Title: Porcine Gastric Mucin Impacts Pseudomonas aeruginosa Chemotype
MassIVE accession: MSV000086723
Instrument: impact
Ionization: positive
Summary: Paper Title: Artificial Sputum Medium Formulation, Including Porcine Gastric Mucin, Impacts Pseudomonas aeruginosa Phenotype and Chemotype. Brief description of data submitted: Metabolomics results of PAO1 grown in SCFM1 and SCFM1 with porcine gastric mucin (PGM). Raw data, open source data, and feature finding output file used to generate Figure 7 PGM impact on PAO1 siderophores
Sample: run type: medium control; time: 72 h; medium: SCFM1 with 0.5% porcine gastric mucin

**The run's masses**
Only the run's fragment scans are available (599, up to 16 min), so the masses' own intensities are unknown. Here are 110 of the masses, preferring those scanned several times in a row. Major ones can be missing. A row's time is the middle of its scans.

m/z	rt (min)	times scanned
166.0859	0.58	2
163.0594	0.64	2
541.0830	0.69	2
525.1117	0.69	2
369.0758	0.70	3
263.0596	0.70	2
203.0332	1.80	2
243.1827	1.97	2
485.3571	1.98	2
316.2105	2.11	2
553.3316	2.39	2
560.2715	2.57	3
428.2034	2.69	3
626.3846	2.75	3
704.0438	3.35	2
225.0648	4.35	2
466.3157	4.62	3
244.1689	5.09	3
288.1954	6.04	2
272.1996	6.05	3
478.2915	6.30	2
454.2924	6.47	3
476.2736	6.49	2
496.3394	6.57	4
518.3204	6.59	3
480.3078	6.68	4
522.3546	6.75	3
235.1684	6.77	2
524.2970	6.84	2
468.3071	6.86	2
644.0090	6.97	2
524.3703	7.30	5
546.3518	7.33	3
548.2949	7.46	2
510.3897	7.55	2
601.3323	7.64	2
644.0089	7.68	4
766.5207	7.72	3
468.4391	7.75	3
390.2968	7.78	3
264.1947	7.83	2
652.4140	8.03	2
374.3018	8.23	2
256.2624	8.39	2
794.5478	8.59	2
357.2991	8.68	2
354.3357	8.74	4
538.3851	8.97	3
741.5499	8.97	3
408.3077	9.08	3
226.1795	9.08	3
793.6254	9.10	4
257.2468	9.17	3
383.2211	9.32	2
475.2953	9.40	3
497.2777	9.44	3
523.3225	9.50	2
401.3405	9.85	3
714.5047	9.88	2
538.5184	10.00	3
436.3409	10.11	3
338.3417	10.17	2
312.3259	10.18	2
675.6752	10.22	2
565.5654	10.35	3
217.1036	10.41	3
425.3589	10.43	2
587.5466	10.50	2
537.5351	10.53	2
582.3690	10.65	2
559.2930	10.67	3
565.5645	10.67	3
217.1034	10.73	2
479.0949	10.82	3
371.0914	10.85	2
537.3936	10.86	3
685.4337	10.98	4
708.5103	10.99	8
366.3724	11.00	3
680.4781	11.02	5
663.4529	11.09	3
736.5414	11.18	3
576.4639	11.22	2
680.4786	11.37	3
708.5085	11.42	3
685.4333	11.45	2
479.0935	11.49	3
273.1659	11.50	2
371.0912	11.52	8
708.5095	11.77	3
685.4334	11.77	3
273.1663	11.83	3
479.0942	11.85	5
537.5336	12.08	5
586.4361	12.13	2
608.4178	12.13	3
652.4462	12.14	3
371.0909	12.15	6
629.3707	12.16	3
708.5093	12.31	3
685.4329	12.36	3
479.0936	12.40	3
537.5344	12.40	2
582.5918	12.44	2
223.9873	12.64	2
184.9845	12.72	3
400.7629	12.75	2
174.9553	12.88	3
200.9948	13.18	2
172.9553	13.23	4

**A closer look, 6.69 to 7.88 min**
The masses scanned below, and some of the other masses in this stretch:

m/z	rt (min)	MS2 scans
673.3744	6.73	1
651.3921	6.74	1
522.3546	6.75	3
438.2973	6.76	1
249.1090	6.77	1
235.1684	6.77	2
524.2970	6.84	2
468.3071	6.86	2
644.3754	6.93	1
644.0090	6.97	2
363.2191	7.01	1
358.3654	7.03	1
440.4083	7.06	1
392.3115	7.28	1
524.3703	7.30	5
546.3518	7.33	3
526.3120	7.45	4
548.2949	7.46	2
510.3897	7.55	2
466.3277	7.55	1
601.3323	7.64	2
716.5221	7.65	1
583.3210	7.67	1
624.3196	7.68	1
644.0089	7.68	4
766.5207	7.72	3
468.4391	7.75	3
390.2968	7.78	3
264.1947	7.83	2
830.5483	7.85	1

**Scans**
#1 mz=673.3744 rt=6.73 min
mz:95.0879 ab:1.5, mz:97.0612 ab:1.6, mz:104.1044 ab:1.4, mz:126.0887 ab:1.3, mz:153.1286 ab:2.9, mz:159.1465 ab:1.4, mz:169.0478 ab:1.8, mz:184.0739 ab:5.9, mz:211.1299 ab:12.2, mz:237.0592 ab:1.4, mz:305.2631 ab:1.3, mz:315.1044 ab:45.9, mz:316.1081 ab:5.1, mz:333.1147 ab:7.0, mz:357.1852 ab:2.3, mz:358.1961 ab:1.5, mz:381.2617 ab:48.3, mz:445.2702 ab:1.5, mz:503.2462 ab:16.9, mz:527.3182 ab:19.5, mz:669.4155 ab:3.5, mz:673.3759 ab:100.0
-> Tentatively Rha-Rha-C10-C10, CCCCCCCC(CC(=O)O)OC(=O)CC(CCCCCCC)OC1OC(C)C(O)C(O)C1OC1OC(C)C(O)C(O)C1O or a related isomer (C32H58O13, [M+Na]+). Estimated probability 0.63. Likely class: Fatty Acyls.
Assigned peaks:
  211.1299 C10H20NaO3+
  673.3759 precursor

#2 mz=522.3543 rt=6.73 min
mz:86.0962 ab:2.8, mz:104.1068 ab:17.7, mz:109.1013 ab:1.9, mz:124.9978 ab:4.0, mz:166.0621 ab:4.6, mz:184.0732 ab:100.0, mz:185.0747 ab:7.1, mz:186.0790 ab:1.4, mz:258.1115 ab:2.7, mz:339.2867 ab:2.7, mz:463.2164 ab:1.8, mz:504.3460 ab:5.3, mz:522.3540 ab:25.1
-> Level 3: LPC 18:1 | C26H52NO7P | [M+H]+.
Assigned peaks:
  104.1068 C5H14NO+
  166.0621 C5H13NO3P+
  184.0732 C5H15NO4P+
  522.3540 precursor

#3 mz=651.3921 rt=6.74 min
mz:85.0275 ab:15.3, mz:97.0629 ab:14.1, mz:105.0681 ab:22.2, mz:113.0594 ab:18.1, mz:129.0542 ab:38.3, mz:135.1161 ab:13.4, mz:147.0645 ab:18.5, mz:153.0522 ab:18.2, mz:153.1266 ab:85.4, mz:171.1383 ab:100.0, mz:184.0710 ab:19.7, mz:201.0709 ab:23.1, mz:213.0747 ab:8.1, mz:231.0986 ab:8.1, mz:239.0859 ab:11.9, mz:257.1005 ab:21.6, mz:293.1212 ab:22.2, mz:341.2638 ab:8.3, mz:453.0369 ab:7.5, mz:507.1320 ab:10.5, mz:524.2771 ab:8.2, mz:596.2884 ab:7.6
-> Comes out with scan 1, and the two masses fit one molecule, C32H58O13, as [M+Na]+ there and [M+H]+ here. The ion is then C32H59O13+.
Assigned peaks:
  85.0275 C4H5O2+
  113.0594 C6H9O2+
  129.0542 C6H9O3+
  135.1161 C10H15+
  147.0645 C6H11O4+
  153.1266 C10H17O+
  213.0747 C10H13O5+
  257.1005 C12H17O6+
  293.1212 C12H21O8+
Structure candidates for C32H58O13 [M+H]+, most likely first:
  Rha-Rha-C10-C10, CCCCCCCC(CC(=O)O)OC(=O)CC(CCCCCCC)OC1OC(C)C(O)C(O)C1OC1OC(C)C(O)C(O)C1O 40%
  CCCCCCCC(CC(=O)O)OC(=O)CC(CCCCCCC)OC1OC(C)C(O)C(OC2OC(C)C(O)C(O)C2O)C1O 10%
  other 50%

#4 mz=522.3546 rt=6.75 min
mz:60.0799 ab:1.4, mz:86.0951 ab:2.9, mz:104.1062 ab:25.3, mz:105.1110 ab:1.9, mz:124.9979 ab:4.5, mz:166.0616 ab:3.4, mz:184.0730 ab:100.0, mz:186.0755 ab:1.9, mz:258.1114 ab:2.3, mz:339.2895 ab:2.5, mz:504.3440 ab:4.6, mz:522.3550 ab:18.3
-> Lipid: LPC 18:1 (C26H52NO7P, [M+H]+). Double-bond position and branching are not determined.
Assigned peaks:
  104.1062 C5H14NO+
  184.0730 C5H15NO4P+
  504.3440 C26H51NO6P+ (loss of H2O)
  522.3550 precursor

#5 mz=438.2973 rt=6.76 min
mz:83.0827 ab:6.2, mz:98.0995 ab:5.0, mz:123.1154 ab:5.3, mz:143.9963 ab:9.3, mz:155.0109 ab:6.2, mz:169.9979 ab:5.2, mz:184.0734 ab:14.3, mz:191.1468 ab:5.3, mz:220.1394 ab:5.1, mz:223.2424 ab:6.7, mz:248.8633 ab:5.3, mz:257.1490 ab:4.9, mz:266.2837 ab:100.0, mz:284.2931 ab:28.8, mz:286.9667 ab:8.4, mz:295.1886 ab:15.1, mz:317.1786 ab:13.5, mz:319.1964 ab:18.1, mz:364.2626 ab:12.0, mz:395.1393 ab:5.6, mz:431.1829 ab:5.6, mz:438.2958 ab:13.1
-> A weak lead: LPE O-16:1, C21H44NO6P, [M+H]+. Estimated probability 0.61.
Assigned peaks:
  123.1154 C9H15+
  184.0734 C5H15NO4P+
  223.2424 C16H31+
  257.1490 C10H26O5P+
  266.2837 C18H36N+
  284.2931 C18H38NO+
  438.2958 precursor

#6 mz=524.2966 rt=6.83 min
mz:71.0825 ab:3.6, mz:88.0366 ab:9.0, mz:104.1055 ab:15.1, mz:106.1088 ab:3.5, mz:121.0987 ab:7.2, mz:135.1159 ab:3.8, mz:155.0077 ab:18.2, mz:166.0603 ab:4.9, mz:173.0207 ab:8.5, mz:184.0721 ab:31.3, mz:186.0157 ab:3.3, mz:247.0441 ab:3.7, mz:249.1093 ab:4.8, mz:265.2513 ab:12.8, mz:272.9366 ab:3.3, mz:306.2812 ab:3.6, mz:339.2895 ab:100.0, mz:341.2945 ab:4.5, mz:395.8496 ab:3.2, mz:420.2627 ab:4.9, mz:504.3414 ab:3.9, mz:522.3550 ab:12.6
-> Likely formula C24H46NO9P ([M+H]+, ion C24H47NO9P+). Estimated probability 0.87. Likely class: Glycerophospholipids.
Assigned peaks:
  173.0207 C3H10O6P+
  184.0721 C5H15NO4P+
  265.2513 C18H33O+
  339.2895 C21H39O3+

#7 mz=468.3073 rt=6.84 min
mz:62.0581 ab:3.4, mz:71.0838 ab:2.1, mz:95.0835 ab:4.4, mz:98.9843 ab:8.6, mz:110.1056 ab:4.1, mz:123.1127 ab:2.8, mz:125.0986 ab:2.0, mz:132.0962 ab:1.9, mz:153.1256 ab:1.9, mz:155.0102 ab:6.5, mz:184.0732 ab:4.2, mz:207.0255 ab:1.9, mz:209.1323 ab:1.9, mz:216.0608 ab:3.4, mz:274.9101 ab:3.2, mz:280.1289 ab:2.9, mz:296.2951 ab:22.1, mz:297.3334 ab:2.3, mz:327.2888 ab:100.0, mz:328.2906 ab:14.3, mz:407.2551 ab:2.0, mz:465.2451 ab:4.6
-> LPE 17:0, C22H46NO7P, [M+H]+; lysophosphatidylethanolamine by its class-specific fragments.
Assigned peaks:
  98.9843 H4O4P+
  155.0102 C3H8O5P+
  296.2951 C19H38NO+
  327.2888 C20H39O3+

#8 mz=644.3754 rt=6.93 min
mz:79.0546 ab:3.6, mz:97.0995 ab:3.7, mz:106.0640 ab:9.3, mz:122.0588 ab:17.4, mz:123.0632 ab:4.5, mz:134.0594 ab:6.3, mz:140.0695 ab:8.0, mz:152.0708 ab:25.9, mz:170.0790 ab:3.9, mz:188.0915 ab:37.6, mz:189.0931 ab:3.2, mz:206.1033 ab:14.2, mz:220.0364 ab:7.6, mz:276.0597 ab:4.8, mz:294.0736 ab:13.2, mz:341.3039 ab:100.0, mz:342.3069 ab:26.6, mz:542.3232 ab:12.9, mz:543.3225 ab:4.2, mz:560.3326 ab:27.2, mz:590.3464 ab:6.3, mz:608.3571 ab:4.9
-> Likely formula C29H58NO12P ([M+H]+, ion C29H59NO12P+). Estimated probability 0.93. Likely class: Glycerophospholipids.
Assigned peaks:
  106.0640 C7H8N+
  122.0588 C7H8NO+
  134.0594 C8H8NO+
  140.0695 C7H10NO2+
  152.0708 C8H10NO2+
  188.0915 C8H14NO4+
  220.0364 C7H11NO5P+
  341.3039 C21H41O3+
  542.3232 C28H49NO7P+
  560.3326 C28H51NO8P+
Structure candidates for C29H58NO12P [M+H]+, most likely first:
  CCCCCCCCCCCCCCCCCC(=O)OCC(O)COP(=O)(O)OCCNCC1(O)OCC(O)C(O)C1O 32%
  CCCCCCCCCCCCCCCCCC(=O)OC(CO)COP(=O)(O)OCCNCC1(O)OCC(O)C(O)C1O 17%
  other 51%

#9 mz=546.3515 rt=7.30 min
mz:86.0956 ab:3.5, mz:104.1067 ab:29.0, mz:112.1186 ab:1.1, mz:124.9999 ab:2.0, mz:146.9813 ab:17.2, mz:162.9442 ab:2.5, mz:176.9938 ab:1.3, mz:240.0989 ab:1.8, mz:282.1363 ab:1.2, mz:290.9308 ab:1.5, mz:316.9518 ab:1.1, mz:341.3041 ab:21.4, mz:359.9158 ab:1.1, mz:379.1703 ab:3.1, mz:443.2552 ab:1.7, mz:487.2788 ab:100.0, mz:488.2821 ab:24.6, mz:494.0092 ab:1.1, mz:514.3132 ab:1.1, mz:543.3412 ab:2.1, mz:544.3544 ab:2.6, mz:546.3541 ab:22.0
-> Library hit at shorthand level: LPC 18:0 | C26H54NO7P | [M+Na]+. Class: lysophosphatidylcholine.
Assigned peaks:
  86.0956 C5H12N+
  104.1067 C5H14NO+
  146.9813 C2H5NaO4P+
  341.3041 C21H41O3+
  487.2788 C23H45NaO7P+ (loss of C3H9N)
  546.3541 precursor

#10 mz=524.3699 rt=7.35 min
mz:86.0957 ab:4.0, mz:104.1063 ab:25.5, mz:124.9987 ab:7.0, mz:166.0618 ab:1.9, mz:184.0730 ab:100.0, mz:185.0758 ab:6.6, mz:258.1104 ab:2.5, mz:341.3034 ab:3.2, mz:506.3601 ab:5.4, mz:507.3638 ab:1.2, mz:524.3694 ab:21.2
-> Comes out with scan 9, and together they fit one molecule, C26H54NO7P, as [M+Na]+ there and [M+H]+ here. Fragments are those of a lysophosphatidylcholine. Mass fits LPC 18:0, C26H54NO7P, as [M+H]+.
Assigned peaks:
  86.0957 C5H12N+
  104.1063 C5H14NO+
  124.9987 C2H6O4P+
  184.0730 C5H15NO4P+
  506.3601 C26H53NO6P+ (loss of H2O)
  524.3694 precursor

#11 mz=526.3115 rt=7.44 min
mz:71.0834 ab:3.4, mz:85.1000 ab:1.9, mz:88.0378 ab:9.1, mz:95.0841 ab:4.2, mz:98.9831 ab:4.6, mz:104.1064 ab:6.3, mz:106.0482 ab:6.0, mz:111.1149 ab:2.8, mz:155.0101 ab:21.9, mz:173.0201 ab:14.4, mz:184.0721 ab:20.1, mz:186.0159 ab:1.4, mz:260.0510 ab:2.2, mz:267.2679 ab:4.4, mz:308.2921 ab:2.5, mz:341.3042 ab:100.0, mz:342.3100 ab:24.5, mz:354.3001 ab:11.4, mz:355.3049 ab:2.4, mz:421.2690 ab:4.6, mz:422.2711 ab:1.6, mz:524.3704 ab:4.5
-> A weak lead: LPS 18:0, C24H48NO9P, [M+H]+. Estimated probability 0.56.
Assigned peaks:
  98.9831 H4O4P+
  104.1064 C5H14NO+
  155.0101 C3H8O5P+
  173.0201 C3H10O6P+
  184.0721 C5H15NO4P+
  267.2679 C18H35O+
  341.3042 C21H41O3+
  354.3001 C21H40NO3+
  421.2690 C21H42O6P+

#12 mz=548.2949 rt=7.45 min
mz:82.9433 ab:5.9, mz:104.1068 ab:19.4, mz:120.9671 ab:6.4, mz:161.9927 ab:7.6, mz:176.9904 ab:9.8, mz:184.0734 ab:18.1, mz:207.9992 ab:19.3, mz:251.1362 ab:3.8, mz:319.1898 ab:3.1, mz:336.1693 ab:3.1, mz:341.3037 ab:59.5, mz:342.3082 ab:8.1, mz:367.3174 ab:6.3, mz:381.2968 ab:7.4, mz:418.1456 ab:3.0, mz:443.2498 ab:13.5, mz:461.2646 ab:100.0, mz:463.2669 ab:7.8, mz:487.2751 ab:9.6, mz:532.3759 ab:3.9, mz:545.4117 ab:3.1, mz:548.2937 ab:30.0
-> Elutes with scan 11, and together they fit one molecule, C24H48NO9P, as [M+H]+ there and [M+Na]+ here. Likely the lipid LPS 18:0 (C24H48NO9P, [M+Na]+). Estimated probability 0.87.
Assigned peaks:
  104.1068 C5H14NO+
  120.9671 C2H2O4P+
  161.9927 C2H6NNaO4P+
  341.3037 C21H41O3+
  443.2498 C21H41NaO6P+
  487.2751 C23H45NaO7P+ (loss of CH3NO2)
  548.2937 precursor

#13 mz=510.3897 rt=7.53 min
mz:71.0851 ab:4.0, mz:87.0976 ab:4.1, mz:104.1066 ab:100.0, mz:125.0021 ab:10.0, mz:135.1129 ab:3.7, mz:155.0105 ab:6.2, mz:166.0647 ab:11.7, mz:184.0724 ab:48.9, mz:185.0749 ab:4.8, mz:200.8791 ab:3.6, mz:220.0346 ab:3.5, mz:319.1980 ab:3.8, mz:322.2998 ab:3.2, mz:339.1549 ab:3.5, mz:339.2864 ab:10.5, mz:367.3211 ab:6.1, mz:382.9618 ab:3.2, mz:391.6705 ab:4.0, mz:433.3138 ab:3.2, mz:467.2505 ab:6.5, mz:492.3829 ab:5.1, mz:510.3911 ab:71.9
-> Likely formula C26H56NO6P ([M+H]+, ion C26H57NO6P+). Estimated probability 0.90. Likely class: Glycerophospholipids.
Assigned peaks:
  104.1066 C5H14NO+
  155.0105 C3H8O5P+
  184.0724 C5H15NO4P+
  367.3211 C23H43O3+
  510.3911 precursor

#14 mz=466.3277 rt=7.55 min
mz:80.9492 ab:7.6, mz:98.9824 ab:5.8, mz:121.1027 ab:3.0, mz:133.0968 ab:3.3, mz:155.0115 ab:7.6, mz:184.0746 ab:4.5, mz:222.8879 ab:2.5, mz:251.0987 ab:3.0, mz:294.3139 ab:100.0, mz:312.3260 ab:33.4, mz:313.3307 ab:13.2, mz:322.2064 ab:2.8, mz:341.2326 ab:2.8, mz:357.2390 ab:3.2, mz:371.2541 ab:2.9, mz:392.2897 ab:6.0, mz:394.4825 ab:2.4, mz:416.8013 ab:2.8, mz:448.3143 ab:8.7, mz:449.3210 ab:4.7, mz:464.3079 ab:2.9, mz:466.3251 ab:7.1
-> Likely formula C23H48NO6P ([M+H]+, ion C23H49NO6P+). Estimated probability 0.93. Likely class: Glycerophospholipids.
Assigned peaks:
  294.3139 C20H40N+
  312.3260 C20H42NO+
  392.2897 C20H43NO4P+ (loss of C3H6O2)
  448.3143 C23H47NO5P+ (loss of H2O)
  466.3251 precursor
Structure candidates for C23H48NO6P [M+H]+, most likely first:
  CCCCCCCCC=CCCCCCCCCNCCOP(=O)(O)OCC(O)CO (in silico) 9%
  other 91%

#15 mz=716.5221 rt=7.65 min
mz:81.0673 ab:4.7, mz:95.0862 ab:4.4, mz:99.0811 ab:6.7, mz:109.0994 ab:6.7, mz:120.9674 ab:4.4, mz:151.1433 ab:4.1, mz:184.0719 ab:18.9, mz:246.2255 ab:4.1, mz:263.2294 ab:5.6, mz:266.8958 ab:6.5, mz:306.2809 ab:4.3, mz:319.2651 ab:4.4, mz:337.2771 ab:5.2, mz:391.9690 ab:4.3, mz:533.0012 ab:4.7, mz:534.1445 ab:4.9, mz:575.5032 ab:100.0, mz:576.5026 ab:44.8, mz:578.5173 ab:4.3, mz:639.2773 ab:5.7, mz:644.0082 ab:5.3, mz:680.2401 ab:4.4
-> Ion formula C39H75NO8P+; adduct and structure open. Estimated probability 1.00. Likely class: Glycerophospholipids.
Assigned peaks:
  120.9674 C2H2O4P+
  184.0719 C5H15NO4P+
  575.5032 C37H67O4+

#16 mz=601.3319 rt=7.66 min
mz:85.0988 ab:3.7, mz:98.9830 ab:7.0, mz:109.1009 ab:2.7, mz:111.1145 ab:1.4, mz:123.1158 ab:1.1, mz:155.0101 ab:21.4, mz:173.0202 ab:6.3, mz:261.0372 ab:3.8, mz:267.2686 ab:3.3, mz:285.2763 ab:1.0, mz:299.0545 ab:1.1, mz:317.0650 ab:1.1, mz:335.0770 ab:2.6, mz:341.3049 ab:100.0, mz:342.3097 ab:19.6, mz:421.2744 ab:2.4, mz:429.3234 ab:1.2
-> Likely the lipid LPI 18:0 (C27H53O12P, [M+H]+). Estimated probability 0.78.
Assigned peaks:
  98.9830 H4O4P+
  155.0101 C3H8O5P+
  173.0202 C3H10O6P+
  341.3049 C21H41O3+

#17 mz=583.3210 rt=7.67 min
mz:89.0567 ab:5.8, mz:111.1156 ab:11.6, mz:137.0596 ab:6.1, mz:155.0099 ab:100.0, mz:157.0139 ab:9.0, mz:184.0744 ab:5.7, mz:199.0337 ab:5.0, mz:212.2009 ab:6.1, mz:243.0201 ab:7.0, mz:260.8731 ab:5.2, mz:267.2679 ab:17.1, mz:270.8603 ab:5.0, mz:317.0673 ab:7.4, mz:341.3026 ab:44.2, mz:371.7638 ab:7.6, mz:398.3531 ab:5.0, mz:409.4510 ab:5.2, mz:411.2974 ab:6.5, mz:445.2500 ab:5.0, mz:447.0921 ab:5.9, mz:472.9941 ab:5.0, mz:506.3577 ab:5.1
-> Appears at about the same time as scan 16, and together they fit one molecule, C27H53O12P, as [M+H]+ there and [M+H-H2O]+ here. Likely the lipid LPI 18:0 (C27H53O12P, [M+H-H2O]+). A better scan would help confirm this. Estimated probability 0.72.
Assigned peaks:
  111.1156 C8H15+
  137.0596 C8H9O2+
  155.0099 C3H8O5P+
  243.0201 C13H8O3P+
  267.2679 C18H35O+
  341.3026 C21H41O3+

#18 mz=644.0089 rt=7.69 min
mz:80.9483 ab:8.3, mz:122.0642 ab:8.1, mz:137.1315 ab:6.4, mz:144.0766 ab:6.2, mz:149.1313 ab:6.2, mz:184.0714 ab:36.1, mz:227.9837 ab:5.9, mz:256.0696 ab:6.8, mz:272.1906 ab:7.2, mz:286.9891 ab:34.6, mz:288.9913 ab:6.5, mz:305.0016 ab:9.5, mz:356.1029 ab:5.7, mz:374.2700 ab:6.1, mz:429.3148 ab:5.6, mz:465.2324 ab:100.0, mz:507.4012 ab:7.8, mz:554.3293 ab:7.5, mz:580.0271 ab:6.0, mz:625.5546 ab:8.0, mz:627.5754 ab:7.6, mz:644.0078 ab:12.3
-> Low-mass fragments fit 149.1313 C11H17+, 137.1315 C10H17+. Formula: undetermined. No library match.

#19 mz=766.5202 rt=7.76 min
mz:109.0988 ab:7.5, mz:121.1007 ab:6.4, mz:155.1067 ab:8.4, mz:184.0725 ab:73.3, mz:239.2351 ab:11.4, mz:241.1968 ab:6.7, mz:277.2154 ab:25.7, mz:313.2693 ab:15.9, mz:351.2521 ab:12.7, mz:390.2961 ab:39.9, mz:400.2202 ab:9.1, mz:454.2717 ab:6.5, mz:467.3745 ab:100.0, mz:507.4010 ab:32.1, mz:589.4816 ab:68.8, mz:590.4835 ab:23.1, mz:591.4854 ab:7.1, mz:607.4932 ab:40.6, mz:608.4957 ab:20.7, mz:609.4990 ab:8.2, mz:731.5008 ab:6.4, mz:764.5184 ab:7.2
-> Ion formula probably C39H77NO11P+. Estimated probability 0.54.
Assigned peaks:
  121.1007 C9H13+
  155.1067 C9H15O2+
  184.0725 C5H15NO4P+
  239.2351 C16H31O+
  277.2154 C18H29O2+
  351.2521 C21H35O4+
  507.4010 C31H55O5+
  589.4816 C37H65O5+
  607.4932 C37H67O6+
  608.4957 C33H71NO6P+

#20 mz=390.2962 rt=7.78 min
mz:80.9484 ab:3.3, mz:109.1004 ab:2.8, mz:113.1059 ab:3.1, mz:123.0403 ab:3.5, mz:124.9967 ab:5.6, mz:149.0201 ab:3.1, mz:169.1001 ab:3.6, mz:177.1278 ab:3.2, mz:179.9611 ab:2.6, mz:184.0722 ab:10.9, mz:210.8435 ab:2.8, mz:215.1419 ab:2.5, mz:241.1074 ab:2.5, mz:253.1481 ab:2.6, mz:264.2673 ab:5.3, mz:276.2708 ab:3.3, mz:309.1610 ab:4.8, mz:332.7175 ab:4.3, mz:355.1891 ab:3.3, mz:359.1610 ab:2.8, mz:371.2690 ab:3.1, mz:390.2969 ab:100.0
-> Low-mass fragments fit 169.1001 C13H13+, 113.1059 C6H13N2+, 109.1004 C8H13+. Formula: undetermined. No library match.

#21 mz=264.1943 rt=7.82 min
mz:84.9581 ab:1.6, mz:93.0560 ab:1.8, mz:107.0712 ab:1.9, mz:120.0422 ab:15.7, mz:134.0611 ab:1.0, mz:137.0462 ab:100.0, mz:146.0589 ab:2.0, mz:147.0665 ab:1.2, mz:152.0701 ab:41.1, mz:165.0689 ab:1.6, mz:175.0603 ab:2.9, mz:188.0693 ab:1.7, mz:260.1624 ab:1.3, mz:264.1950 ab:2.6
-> Likely formula C16H25NO2 ([M+H]+, ion C16H26NO2+). Estimated probability 0.95. Likely class: Benzene and substituted derivatives.
Assigned peaks:
  137.0462 C7H7NO2+•
  152.0701 C8H10NO2+
  264.1950 precursor

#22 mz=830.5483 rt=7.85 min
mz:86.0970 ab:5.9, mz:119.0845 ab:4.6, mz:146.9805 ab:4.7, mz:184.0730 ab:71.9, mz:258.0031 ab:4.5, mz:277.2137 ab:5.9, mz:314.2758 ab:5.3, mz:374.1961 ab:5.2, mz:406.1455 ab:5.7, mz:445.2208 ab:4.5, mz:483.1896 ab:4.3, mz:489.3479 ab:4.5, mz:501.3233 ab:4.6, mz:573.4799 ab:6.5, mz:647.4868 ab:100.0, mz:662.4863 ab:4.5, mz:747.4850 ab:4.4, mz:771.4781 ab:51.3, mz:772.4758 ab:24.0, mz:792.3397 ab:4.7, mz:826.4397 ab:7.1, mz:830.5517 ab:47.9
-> Likely the lipid PC 34:1;O3 (C42H82NO11P, [M+Na]+). A better scan would help confirm this. Estimated probability 0.76.
Assigned peaks:
  86.0970 C5H12N+
  119.0845 C9H11+
  146.9805 C2H5NaO4P+
  445.2208 C25H33O7+
  573.4799 C35H66NaO4+
  771.4781 C39H73NaO11P+ (loss of C3H9N)
  830.5517 precursor

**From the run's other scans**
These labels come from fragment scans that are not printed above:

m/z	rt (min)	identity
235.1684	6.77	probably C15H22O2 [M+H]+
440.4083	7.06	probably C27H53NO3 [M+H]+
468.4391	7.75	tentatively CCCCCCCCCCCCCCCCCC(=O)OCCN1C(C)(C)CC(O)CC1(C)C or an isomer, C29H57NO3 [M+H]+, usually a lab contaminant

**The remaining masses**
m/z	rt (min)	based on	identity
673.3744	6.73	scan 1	tentatively Rha-Rha-C10-C10 or an isomer, C32H58O13 [M+Na]+
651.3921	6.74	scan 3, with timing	probably [M+H]+ of the molecule that gives 673.3744 (tentatively Rha-Rha-C10-C10 or an isomer)
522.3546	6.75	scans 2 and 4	LPC 18:1, C26H52NO7P [M+H]+
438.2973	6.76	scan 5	tentatively LPE O-16:1, C21H44NO6P [M+H]+
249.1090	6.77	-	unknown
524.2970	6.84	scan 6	probably C24H46NO9P [M+H]+
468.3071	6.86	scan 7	LPE 17:0, C22H46NO7P [M+H]+
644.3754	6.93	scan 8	probably C29H58NO12P [M+H]+
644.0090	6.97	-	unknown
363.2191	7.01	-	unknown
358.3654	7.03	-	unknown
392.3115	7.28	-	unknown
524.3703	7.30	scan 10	LPC 18:0, C26H54NO7P [M+H]+
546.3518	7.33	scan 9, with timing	probably [M+Na]+ of the molecule that gives 524.3703 (LPC 18:0)
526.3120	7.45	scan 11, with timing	probably [M+H]+ of the molecule that gives 548.2949 (likely LPS 18:0)
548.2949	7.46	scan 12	likely LPS 18:0, C24H48NO9P [M+Na]+
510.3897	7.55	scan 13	probably C26H56NO6P [M+H]+
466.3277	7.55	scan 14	probably C23H48NO6P [M+H]+
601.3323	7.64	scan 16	likely LPI 18:0, C27H53O12P [M+H]+
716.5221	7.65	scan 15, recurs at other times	C39H75NO8P+ (perhaps background, or a peak's tail)
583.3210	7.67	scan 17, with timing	probably [M+H-H2O]+ of the molecule that gives 601.3323 (likely LPI 18:0)
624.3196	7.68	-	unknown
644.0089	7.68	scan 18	unknown
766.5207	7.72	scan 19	tentatively C39H77NO11P+
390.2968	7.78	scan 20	unknown
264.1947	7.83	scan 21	probably C16H25NO2 [M+H]+
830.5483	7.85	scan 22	likely PC 34:1;O3, C42H82NO11P [M+Na]+

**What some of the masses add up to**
- At 6.73 min, 2 masses probably come from one molecule, tentatively Rha-Rha-C10-C10 or an isomer (C32H58O13): 673.3744 [M+Na]+ and 651.3921 [M+H]+.
- At 7.30 min, 2 masses probably come from one molecule, LPC 18:0 (C26H54NO7P): 524.3703 [M+H]+ and 546.3518 [M+Na]+.
- At 7.46 min, 2 masses probably come from one molecule, likely LPS 18:0 (C24H48NO9P): 548.2949 [M+Na]+ and 526.3120 [M+H]+.
- At 7.64 min, 2 masses probably come from one molecule, likely LPI 18:0 (C27H53O12P): 601.3323 [M+H]+ and 583.3210 [M+H-H2O]+.